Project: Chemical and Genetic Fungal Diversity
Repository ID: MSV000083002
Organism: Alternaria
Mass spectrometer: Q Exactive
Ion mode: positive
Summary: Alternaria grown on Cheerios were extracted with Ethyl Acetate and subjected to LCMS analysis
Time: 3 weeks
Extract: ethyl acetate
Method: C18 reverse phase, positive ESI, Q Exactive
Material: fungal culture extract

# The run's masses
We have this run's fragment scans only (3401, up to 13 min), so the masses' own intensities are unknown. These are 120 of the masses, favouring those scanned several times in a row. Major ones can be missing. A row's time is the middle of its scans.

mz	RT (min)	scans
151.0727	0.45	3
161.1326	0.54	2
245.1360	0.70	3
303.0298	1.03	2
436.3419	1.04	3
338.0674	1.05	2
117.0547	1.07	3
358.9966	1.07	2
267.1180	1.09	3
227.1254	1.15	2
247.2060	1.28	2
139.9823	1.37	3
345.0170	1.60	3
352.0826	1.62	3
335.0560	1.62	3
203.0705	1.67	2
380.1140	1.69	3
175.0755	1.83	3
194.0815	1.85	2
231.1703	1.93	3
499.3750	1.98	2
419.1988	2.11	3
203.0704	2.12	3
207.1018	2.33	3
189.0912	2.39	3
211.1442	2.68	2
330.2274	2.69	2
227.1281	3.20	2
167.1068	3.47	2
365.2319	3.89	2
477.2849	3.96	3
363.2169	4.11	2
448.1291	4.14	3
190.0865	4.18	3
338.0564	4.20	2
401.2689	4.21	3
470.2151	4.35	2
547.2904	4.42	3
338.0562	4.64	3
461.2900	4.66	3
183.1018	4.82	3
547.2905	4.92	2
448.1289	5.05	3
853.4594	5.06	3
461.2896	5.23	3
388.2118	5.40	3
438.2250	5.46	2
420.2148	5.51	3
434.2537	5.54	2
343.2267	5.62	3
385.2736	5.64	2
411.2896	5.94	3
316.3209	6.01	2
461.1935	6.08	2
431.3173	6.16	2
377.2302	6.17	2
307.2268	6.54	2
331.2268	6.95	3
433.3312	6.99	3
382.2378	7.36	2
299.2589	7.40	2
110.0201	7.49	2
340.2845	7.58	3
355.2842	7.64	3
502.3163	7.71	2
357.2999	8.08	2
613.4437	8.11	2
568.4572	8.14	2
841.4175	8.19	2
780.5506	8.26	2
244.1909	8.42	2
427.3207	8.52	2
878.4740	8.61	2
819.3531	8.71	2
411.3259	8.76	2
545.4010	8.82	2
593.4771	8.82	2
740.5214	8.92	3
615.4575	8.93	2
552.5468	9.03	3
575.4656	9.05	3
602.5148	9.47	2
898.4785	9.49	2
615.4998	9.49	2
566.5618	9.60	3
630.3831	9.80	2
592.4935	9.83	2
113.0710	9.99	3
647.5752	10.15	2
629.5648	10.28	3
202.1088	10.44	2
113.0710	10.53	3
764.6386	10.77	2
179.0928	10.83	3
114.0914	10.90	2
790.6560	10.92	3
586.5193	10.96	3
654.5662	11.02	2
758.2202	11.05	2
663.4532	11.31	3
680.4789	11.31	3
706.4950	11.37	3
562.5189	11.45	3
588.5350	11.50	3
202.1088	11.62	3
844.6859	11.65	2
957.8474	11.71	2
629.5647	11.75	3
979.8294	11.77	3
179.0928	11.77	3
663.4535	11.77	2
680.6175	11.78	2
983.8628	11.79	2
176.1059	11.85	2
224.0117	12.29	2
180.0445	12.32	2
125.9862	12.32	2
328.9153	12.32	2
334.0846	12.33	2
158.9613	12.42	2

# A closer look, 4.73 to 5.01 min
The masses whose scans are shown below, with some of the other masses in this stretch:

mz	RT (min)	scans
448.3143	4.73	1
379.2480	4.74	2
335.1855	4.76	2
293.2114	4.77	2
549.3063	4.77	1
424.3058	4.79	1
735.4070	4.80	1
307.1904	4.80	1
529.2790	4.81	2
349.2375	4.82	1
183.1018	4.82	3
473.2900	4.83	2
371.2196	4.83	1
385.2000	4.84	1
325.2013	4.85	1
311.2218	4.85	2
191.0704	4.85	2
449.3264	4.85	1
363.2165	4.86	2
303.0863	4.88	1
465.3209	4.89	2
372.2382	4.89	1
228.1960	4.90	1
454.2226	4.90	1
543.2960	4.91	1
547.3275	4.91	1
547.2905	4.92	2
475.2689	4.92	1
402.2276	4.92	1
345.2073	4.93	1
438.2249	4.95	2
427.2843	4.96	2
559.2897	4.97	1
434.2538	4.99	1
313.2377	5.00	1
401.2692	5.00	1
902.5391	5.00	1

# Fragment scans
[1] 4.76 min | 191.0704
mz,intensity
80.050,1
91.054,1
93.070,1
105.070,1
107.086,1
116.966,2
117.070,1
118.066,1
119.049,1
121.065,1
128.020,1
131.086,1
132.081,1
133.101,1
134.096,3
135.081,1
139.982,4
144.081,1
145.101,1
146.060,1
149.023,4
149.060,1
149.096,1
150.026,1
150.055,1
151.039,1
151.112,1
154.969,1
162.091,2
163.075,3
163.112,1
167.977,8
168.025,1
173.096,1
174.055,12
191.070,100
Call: Ion formula C11H11O3+; adduct and structure open. This scan alone may not settle the call.

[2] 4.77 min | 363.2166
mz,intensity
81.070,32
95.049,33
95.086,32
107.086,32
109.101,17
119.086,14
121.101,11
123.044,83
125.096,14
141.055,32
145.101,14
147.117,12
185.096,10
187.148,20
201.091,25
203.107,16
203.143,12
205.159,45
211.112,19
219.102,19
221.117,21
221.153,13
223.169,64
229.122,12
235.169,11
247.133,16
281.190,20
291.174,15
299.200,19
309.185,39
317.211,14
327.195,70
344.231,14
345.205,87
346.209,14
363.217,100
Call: Ion C21H31O5+, likely [M+H]+ of C21H30O5; structure open. Confidence 0.97.
Structure candidates for C21H30O5 [M+H]+, most likely first:
0.08 Tricycloalternarene K, CC(CCCC(C)C1=CCC2(C)OC3=C(CC12)C(=O)CCC3O)C(=O)O
0.04 CC(CCCC(C)C1=CCC2(C)OC3=C(CC12)C(=O)C(O)CC3)C(=O)O
0.03 CC(C=O)=CCCC(C)C1=CCC(C)(O)C1CC1=C(O)CCC(O)C1=O
0.85 none of these
Assigned peaks:
81.070 C6H9+
95.049 C6H7O+
95.086 C7H11+
107.086 C8H11+
109.101 C8H13+
119.086 C9H11+
123.044 C7H7O2+
125.096 C8H13O+
141.055 C7H9O3+
145.101 C11H13+
147.117 C11H15+
185.096 C13H13O+
187.148 C14H19+
201.091 C13H13O2+
203.107 C13H15O2+
203.143 C14H19O+
205.159 C14H21O+
219.102 C13H15O3+
221.117 C13H17O3+
221.153 C14H21O2+
223.169 C14H23O2+
229.122 C15H17O2+
235.169 C15H23O2+
247.133 C15H19O3+
281.190 C20H25O+
291.174 C21H23O+
299.200 C20H27O2+ (loss of CH2O2 + H2O)
309.185 C21H25O2+ (loss of 3 H2O)
317.211 C20H29O3+ (loss of CH2O2)
327.195 C21H27O3+ (loss of 2 H2O)
345.205 C21H29O4+ (loss of H2O)
363.217 C21H31O5+ (precursor)

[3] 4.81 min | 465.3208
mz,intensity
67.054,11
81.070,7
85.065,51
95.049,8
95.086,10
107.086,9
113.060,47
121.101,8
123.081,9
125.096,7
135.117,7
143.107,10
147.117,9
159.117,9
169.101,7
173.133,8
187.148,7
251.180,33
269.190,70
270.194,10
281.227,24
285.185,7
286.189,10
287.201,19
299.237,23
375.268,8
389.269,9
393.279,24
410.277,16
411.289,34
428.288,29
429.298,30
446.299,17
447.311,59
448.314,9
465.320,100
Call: Ion C27H45O6+, likely [M+H]+ of C27H44O6; structure open. Confidence 0.83.
Assigned peaks:
67.054 C5H7+
81.070 C6H9+
85.065 C5H9O+
95.049 C6H7O+
95.086 C7H11+
107.086 C8H11+
113.060 C6H9O2+
123.081 C8H11O+
125.096 C8H13O+
135.117 C10H15+
143.107 C8H15O2+
147.117 C11H15+
159.117 C12H15+
169.101 C13H13+
173.133 C13H17+
187.148 C14H19+
251.180 C19H23+
287.201 C19H27O2+
299.237 C21H31O+
375.268 C27H35O+
389.269 C24H37O4+ (loss of C3H8O2)
393.279 C27H37O2+
411.289 C27H39O3+ (loss of 3 H2O)
447.311 C27H43O5+ (loss of H2O)
465.320 C27H45O6+ (precursor)

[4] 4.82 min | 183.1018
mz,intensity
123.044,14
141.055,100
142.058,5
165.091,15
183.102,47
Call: Ion C10H15O3+, likely [M+H]+ of C10H14O3; structure open. Confidence 0.97.
Structure candidates for C10H14O3 [M+H]+, most likely first:
0.06 CC1CCC2=C(CC(O)CC2=O)O1 (in silico)
0.06 CC1CCC2=C(O1)C(O)CCC2=O (in silico)
0.03 CC(C)C1CC2=C(OCCO2)C1=O
0.03 Phomopone A, CC1CCC2=C(CCC(O)C2=O)O1
0.03 CC1CC(O)C2=C(CCCC2=O)O1 (in silico)
0.79 none of these
Assigned peaks:
123.044 C7H7O2+ (loss of C3H8O)
141.055 C7H9O3+ (loss of C3H6)
165.091 C10H13O2+ (loss of H2O)
183.102 C10H15O3+ (precursor)

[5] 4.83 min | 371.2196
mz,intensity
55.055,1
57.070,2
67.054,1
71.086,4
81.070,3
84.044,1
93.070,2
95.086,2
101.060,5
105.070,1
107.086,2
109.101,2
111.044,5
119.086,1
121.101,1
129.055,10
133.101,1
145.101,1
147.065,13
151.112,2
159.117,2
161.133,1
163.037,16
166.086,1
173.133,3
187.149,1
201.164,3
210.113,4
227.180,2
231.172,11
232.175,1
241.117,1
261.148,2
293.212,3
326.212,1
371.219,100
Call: Ion C21H32NaO4+, likely [M+Na]+ of C21H32O4; structure open. Confidence 0.90.
Assigned peaks:
55.055 C4H7+
57.070 C4H9+
67.054 C5H7+
71.086 C5H11+
81.070 C6H9+
93.070 C7H9+
95.086 C7H11+
101.060 C5H9O2+
105.070 C8H9+
107.086 C8H11+
109.101 C8H13+
111.044 C6H7O2+
119.086 C9H11+
129.055 C6H9O3+
133.101 C10H13+
145.101 C11H13+
147.065 C6H11O4+
151.112 C10H15O+
159.117 C12H15+
161.133 C12H17+
163.037 C7H8NaO3+
173.133 C13H17+
187.149 C14H19+
201.164 C15H21+
227.180 C17H23+
231.172 C14H24NaO+
261.148 C16H21O3+
293.212 C18H29O3+ (loss of C3H3NaO)
371.219 C21H32NaO4+ (precursor)

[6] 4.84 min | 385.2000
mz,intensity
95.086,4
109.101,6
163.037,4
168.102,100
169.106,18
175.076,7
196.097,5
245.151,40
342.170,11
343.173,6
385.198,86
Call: Ion formula probably C21H30NaO5+. This scan alone may not settle the call. Much of the strong signal is not assigned to this ion.

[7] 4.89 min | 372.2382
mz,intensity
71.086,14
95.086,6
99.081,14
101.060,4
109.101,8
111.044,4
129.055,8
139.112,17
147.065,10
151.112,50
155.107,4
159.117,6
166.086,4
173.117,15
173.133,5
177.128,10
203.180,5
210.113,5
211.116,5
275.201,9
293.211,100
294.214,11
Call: Ion formula probably C19H34NO6+. Another ion of the same compound would help confirm this. Confidence 0.77.
Assigned peaks:
71.086 C5H11+
95.086 C7H11+
99.081 C6H11O+
101.060 C5H9O2+
109.101 C8H13+
111.044 C6H7O2+
129.055 C6H9O3+
139.112 C9H15O+
147.065 C6H11O4+
151.112 C10H15O+
155.107 C9H15O2+
159.117 C12H15+
166.086 C9H12NO2+
173.117 C9H17O3+
173.133 C13H17+
177.128 C12H17O+
203.180 C15H23+
210.113 C11H16NO3+
275.201 C18H27O2+
293.211 C18H29O3+ (loss of CH5NO3)

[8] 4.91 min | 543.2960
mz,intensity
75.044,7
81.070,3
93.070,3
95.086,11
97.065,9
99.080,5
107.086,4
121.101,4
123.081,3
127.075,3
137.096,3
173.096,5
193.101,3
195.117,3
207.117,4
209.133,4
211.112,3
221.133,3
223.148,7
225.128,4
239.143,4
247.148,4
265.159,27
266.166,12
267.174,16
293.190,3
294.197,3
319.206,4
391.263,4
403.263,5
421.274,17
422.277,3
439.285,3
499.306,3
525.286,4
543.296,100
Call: Level 4: C31H43O8+.
Assigned peaks:
75.044 C3H7O2+
81.070 C6H9+
93.070 C7H9+
95.086 C7H11+
97.065 C6H9O+
99.080 C6H11O+
107.086 C8H11+
123.081 C8H11O+
127.075 C7H11O2+
137.096 C9H13O+
173.096 C12H13O+
193.101 C15H13+
195.117 C15H15+
207.117 C16H15+
209.133 C16H17+
211.112 C15H15O+
221.133 C17H17+
223.148 C17H19+
225.128 C16H17O+
239.143 C17H19O+
247.148 C19H19+
265.159 C19H21O+
266.166 C19H22O+•
267.174 C19H23O+
293.190 C21H25O+
319.206 C23H27O+
391.263 C27H35O2+
403.263 C28H35O2+
421.274 C28H37O3+
439.285 C28H39O4+
499.306 C30H43O6+ (loss of CO2)
525.286 C31H41O7+ (loss of H2O)
543.296 C31H43O8+ (precursor)

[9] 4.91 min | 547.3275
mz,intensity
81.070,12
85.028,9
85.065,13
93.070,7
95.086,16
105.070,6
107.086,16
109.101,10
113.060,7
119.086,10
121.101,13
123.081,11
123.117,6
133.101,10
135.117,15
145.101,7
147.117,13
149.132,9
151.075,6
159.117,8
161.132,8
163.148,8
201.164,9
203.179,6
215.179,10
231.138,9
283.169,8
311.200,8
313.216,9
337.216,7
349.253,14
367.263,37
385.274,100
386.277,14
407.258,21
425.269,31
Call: Ion C31H47O8+, likely [M+H]+ of C31H46O8; structure open. This scan alone may not settle the call. Confidence 0.79.
Assigned peaks:
81.070 C6H9+
85.028 C4H5O2+
85.065 C5H9O+
93.070 C7H9+
95.086 C7H11+
105.070 C8H9+
107.086 C8H11+
109.101 C8H13+
113.060 C6H9O2+
119.086 C9H11+
123.081 C8H11O+
123.117 C9H15+
133.101 C10H13+
135.117 C10H15+
145.101 C11H13+
147.117 C11H15+
149.132 C11H17+
151.075 C9H11O2+
159.117 C12H15+
161.132 C12H17+
163.148 C12H19+
201.164 C15H21+
203.179 C15H23+
215.179 C16H23+
231.138 C15H19O2+
283.169 C19H23O2+
311.200 C21H27O2+
313.216 C21H29O2+
337.216 C23H29O2+
349.253 C25H33O+
367.263 C25H35O2+
385.274 C25H37O3+
425.269 C27H37O4+

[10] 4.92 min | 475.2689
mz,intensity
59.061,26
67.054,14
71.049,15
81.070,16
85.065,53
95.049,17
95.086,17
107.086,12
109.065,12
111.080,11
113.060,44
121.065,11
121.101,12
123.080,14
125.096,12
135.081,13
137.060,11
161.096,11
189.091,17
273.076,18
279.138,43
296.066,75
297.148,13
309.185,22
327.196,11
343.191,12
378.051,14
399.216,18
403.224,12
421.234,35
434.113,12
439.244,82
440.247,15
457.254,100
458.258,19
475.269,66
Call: Ion formula C27H39O7+; adduct and structure open. Confidence 0.93.
Assigned peaks:
67.054 C5H7+
71.049 C4H7O+
81.070 C6H9+
85.065 C5H9O+
95.049 C6H7O+
95.086 C7H11+
107.086 C8H11+
109.065 C7H9O+
111.080 C7H11O+
113.060 C6H9O2+
121.065 C8H9O+
123.080 C8H11O+
125.096 C8H13O+
135.081 C9H11O+
137.060 C8H9O2+
161.096 C11H13O+
189.091 C12H13O2+
273.076 C15H13O5+
297.148 C19H21O3+
309.185 C21H25O2+
327.196 C21H27O3+
343.191 C21H27O4+
399.216 C24H31O5+ (loss of C3H8O2)
475.269 C27H39O7+ (precursor)

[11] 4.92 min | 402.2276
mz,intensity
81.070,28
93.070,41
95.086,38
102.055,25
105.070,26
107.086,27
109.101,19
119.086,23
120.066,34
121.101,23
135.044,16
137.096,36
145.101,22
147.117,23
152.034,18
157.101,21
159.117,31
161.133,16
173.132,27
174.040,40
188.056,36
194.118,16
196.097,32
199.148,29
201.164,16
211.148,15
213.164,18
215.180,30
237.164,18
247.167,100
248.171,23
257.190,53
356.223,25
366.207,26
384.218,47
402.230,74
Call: Ion C23H32NO5+, likely [M+H]+ of C23H31NO5; structure open. Confidence 0.83.
Assigned peaks:
81.070 C6H9+
93.070 C7H9+
95.086 C7H11+
102.055 C4H8NO2+
105.070 C8H9+
107.086 C8H11+
109.101 C8H13+
119.086 C9H11+
120.066 C4H10NO3+
135.044 C8H7O2+
137.096 C9H13O+
145.101 C11H13+
147.117 C11H15+
152.034 C7H6NO3+
157.101 C12H13+
159.117 C12H15+
161.133 C12H17+
173.132 C13H17+
174.040 C6H8NO5+
188.056 C7H10NO5+
194.118 C11H16NO2+
196.097 C10H14NO3+
199.148 C15H19+
201.164 C15H21+
211.148 C16H19+
213.164 C16H21+
215.180 C16H23+
237.164 C18H21+
257.190 C18H25O+
356.223 C22H30NO3+ (loss of CH2O2)
366.207 C23H28NO3+ (loss of 2 H2O)
384.218 C23H30NO4+ (loss of H2O)
402.230 C23H32NO5+ (precursor)

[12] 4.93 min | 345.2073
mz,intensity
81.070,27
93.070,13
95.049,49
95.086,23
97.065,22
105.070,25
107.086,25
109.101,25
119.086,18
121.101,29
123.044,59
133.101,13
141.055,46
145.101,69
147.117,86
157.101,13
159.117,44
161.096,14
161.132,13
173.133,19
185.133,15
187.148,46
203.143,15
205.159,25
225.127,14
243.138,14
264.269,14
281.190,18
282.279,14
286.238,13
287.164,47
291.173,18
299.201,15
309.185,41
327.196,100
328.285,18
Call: Elutes with scan 2, and together they fit one molecule, C21H30O5, as [M+H]+ there and [M+H-H2O]+ here. Going by this scan only: Losses from the precursor: H2O to 327.196, CH2O2 to 299.201. Tentative formulas, best first: C21H29O4+ 0.86; C16H34NaO4S+ 0.10. Assuming C21H29O4+: fragment formulas: 327.196 C21H27O3+, 309.185 C21H25O2+, 299.201 C20H27O2+, 287.164 C18H23O3+, 281.190 C20H25O+, 243.138 C16H19O2+, 225.127 C16H17O+, 205.159 C14H21O+, 203.143 C14H19O+, 187.148 C14H19+, 185.133 C14H17+, 173.133 C13H17+, 161.132 C12H17+, 161.096 C11H13O+, 159.117 C12H15+, 157.101 C12H13+, 147.117 C11H15+, 145.101 C11H13+, 141.055 C7H9O3+, 133.101 C10H13+, 123.044 C7H7O2+, 119.086 C9H11+, 109.101 C8H13+, 107.086 C8H11+, 105.070 C8H9+, 97.065 C6H9O+, 95.086 C7H11+, 95.049 C6H7O+, 93.070 C7H9+, 81.070 C6H9+.

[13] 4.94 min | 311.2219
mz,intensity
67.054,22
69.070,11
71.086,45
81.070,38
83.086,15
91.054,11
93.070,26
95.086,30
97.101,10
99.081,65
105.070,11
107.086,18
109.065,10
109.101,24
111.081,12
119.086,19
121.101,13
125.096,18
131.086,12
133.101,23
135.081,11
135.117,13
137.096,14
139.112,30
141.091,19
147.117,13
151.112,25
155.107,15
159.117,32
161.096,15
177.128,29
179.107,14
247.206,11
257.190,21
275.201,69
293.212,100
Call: Ion formula C18H31O4+; adduct and structure open. Confidence 1.00.
Assigned peaks:
67.054 C5H7+
69.070 C5H9+
71.086 C5H11+
81.070 C6H9+
83.086 C6H11+
91.054 C7H7+
93.070 C7H9+
95.086 C7H11+
97.101 C7H13+
99.081 C6H11O+
105.070 C8H9+
107.086 C8H11+
109.065 C7H9O+
109.101 C8H13+
111.081 C7H11O+
119.086 C9H11+
125.096 C8H13O+
131.086 C10H11+
133.101 C10H13+
135.081 C9H11O+
135.117 C10H15+
137.096 C9H13O+
139.112 C9H15O+
141.091 C8H13O2+
147.117 C11H15+
151.112 C10H15O+
155.107 C9H15O2+
159.117 C12H15+
161.096 C11H13O+
177.128 C12H17O+
179.107 C11H15O2+
247.206 C17H27O+ (loss of CH2O2 + H2O)
257.190 C18H25O+ (loss of 3 H2O)
275.201 C18H27O2+ (loss of 2 H2O)
293.212 C18H29O3+ (loss of H2O)

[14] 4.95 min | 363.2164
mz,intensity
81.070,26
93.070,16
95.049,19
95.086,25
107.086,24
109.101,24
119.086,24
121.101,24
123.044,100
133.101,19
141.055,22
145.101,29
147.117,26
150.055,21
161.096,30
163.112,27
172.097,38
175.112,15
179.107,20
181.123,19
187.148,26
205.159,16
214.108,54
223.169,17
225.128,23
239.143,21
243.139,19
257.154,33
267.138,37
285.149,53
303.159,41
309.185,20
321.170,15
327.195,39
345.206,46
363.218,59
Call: Ion C21H31O5+, likely [M+H]+ of C21H30O5; structure open. Confidence 0.87.
Assigned peaks:
81.070 C6H9+
93.070 C7H9+
95.049 C6H7O+
95.086 C7H11+
107.086 C8H11+
109.101 C8H13+
119.086 C9H11+
123.044 C7H7O2+
133.101 C10H13+
141.055 C7H9O3+
145.101 C11H13+
147.117 C11H15+
161.096 C11H13O+
163.112 C11H15O+
175.112 C12H15O+
179.107 C11H15O2+
181.123 C11H17O2+
187.148 C14H19+
205.159 C14H21O+
223.169 C14H23O2+
243.139 C16H19O2+
257.154 C17H21O2+
267.138 C18H19O2+
285.149 C18H21O3+
303.159 C18H23O4+ (loss of C3H8O)
309.185 C21H25O2+ (loss of 3 H2O)
321.170 C18H25O5+ (loss of C3H6)
327.195 C21H27O3+ (loss of 2 H2O)
345.206 C21H29O4+ (loss of H2O)
363.218 C21H31O5+ (precursor)

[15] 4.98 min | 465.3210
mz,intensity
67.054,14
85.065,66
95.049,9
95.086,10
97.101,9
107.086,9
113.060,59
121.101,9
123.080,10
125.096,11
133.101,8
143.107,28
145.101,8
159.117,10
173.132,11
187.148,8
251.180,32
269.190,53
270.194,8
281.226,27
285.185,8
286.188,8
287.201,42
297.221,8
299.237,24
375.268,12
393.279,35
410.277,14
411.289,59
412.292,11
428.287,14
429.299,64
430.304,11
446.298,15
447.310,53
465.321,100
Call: Ion formula C27H45O6+; adduct and structure open. Confidence 0.99.
Assigned peaks:
67.054 C5H7+
85.065 C5H9O+
95.049 C6H7O+
95.086 C7H11+
97.101 C7H13+
107.086 C8H11+
113.060 C6H9O2+
123.080 C8H11O+
125.096 C8H13O+
133.101 C10H13+
143.107 C8H15O2+
145.101 C11H13+
159.117 C12H15+
173.132 C13H17+
187.148 C14H19+
251.180 C19H23+
287.201 C19H27O2+
299.237 C21H31O+
375.268 C27H35O+
393.279 C27H37O2+
411.289 C27H39O3+ (loss of 3 H2O)
429.299 C27H41O4+ (loss of 2 H2O)
447.310 C27H43O5+ (loss of H2O)
465.321 C27H45O6+ (precursor)

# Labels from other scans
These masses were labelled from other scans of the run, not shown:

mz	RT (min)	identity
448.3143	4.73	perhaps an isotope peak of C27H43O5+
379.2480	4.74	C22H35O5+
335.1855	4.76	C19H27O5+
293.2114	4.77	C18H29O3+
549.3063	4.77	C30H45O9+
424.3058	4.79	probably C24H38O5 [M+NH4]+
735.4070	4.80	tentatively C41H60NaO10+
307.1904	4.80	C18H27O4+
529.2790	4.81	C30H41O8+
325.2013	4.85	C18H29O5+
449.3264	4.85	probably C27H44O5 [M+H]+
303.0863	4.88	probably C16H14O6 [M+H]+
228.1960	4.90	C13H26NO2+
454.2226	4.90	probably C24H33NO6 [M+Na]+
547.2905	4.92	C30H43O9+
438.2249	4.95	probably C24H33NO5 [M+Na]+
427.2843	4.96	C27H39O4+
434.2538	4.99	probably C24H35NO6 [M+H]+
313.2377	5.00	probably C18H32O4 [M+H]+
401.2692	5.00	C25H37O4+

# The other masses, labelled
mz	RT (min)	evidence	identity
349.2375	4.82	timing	probably [M+H]+ of the molecule that gives 371.2196 (C21H32O4)
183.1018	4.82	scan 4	probably C10H14O3 [M+H]+
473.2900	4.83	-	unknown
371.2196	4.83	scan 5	probably C21H32O4 [M+Na]+
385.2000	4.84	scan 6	tentatively C21H30NaO5+ (the spectrum may be mixed)
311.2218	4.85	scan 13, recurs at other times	C18H31O4+ (perhaps background, or a peak's tail)
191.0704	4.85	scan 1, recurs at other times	probably C11H11O3+ (perhaps background, or a peak's tail)
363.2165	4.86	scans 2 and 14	probably C21H30O5 [M+H]+
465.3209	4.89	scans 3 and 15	probably C27H44O6 [M+H]+
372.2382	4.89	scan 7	tentatively C19H34NO6+
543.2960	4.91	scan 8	C31H43O8+
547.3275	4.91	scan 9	probably C31H46O8 [M+H]+
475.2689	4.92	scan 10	C27H39O7+
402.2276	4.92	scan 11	probably C23H31NO5 [M+H]+
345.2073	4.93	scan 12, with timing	probably [M+H-H2O]+ of the molecule that gives 363.2165 (C21H30O5)
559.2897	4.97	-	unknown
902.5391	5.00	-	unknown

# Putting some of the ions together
- At 4.83 min, 2 masses probably come from one molecule, C21H32O4: 371.2196 [M+Na]+ and 349.2375 [M+H]+.
- At 4.86 min, 2 masses probably come from one molecule, C21H30O5: 363.2165 [M+H]+ and 345.2073 [M+H-H2O]+.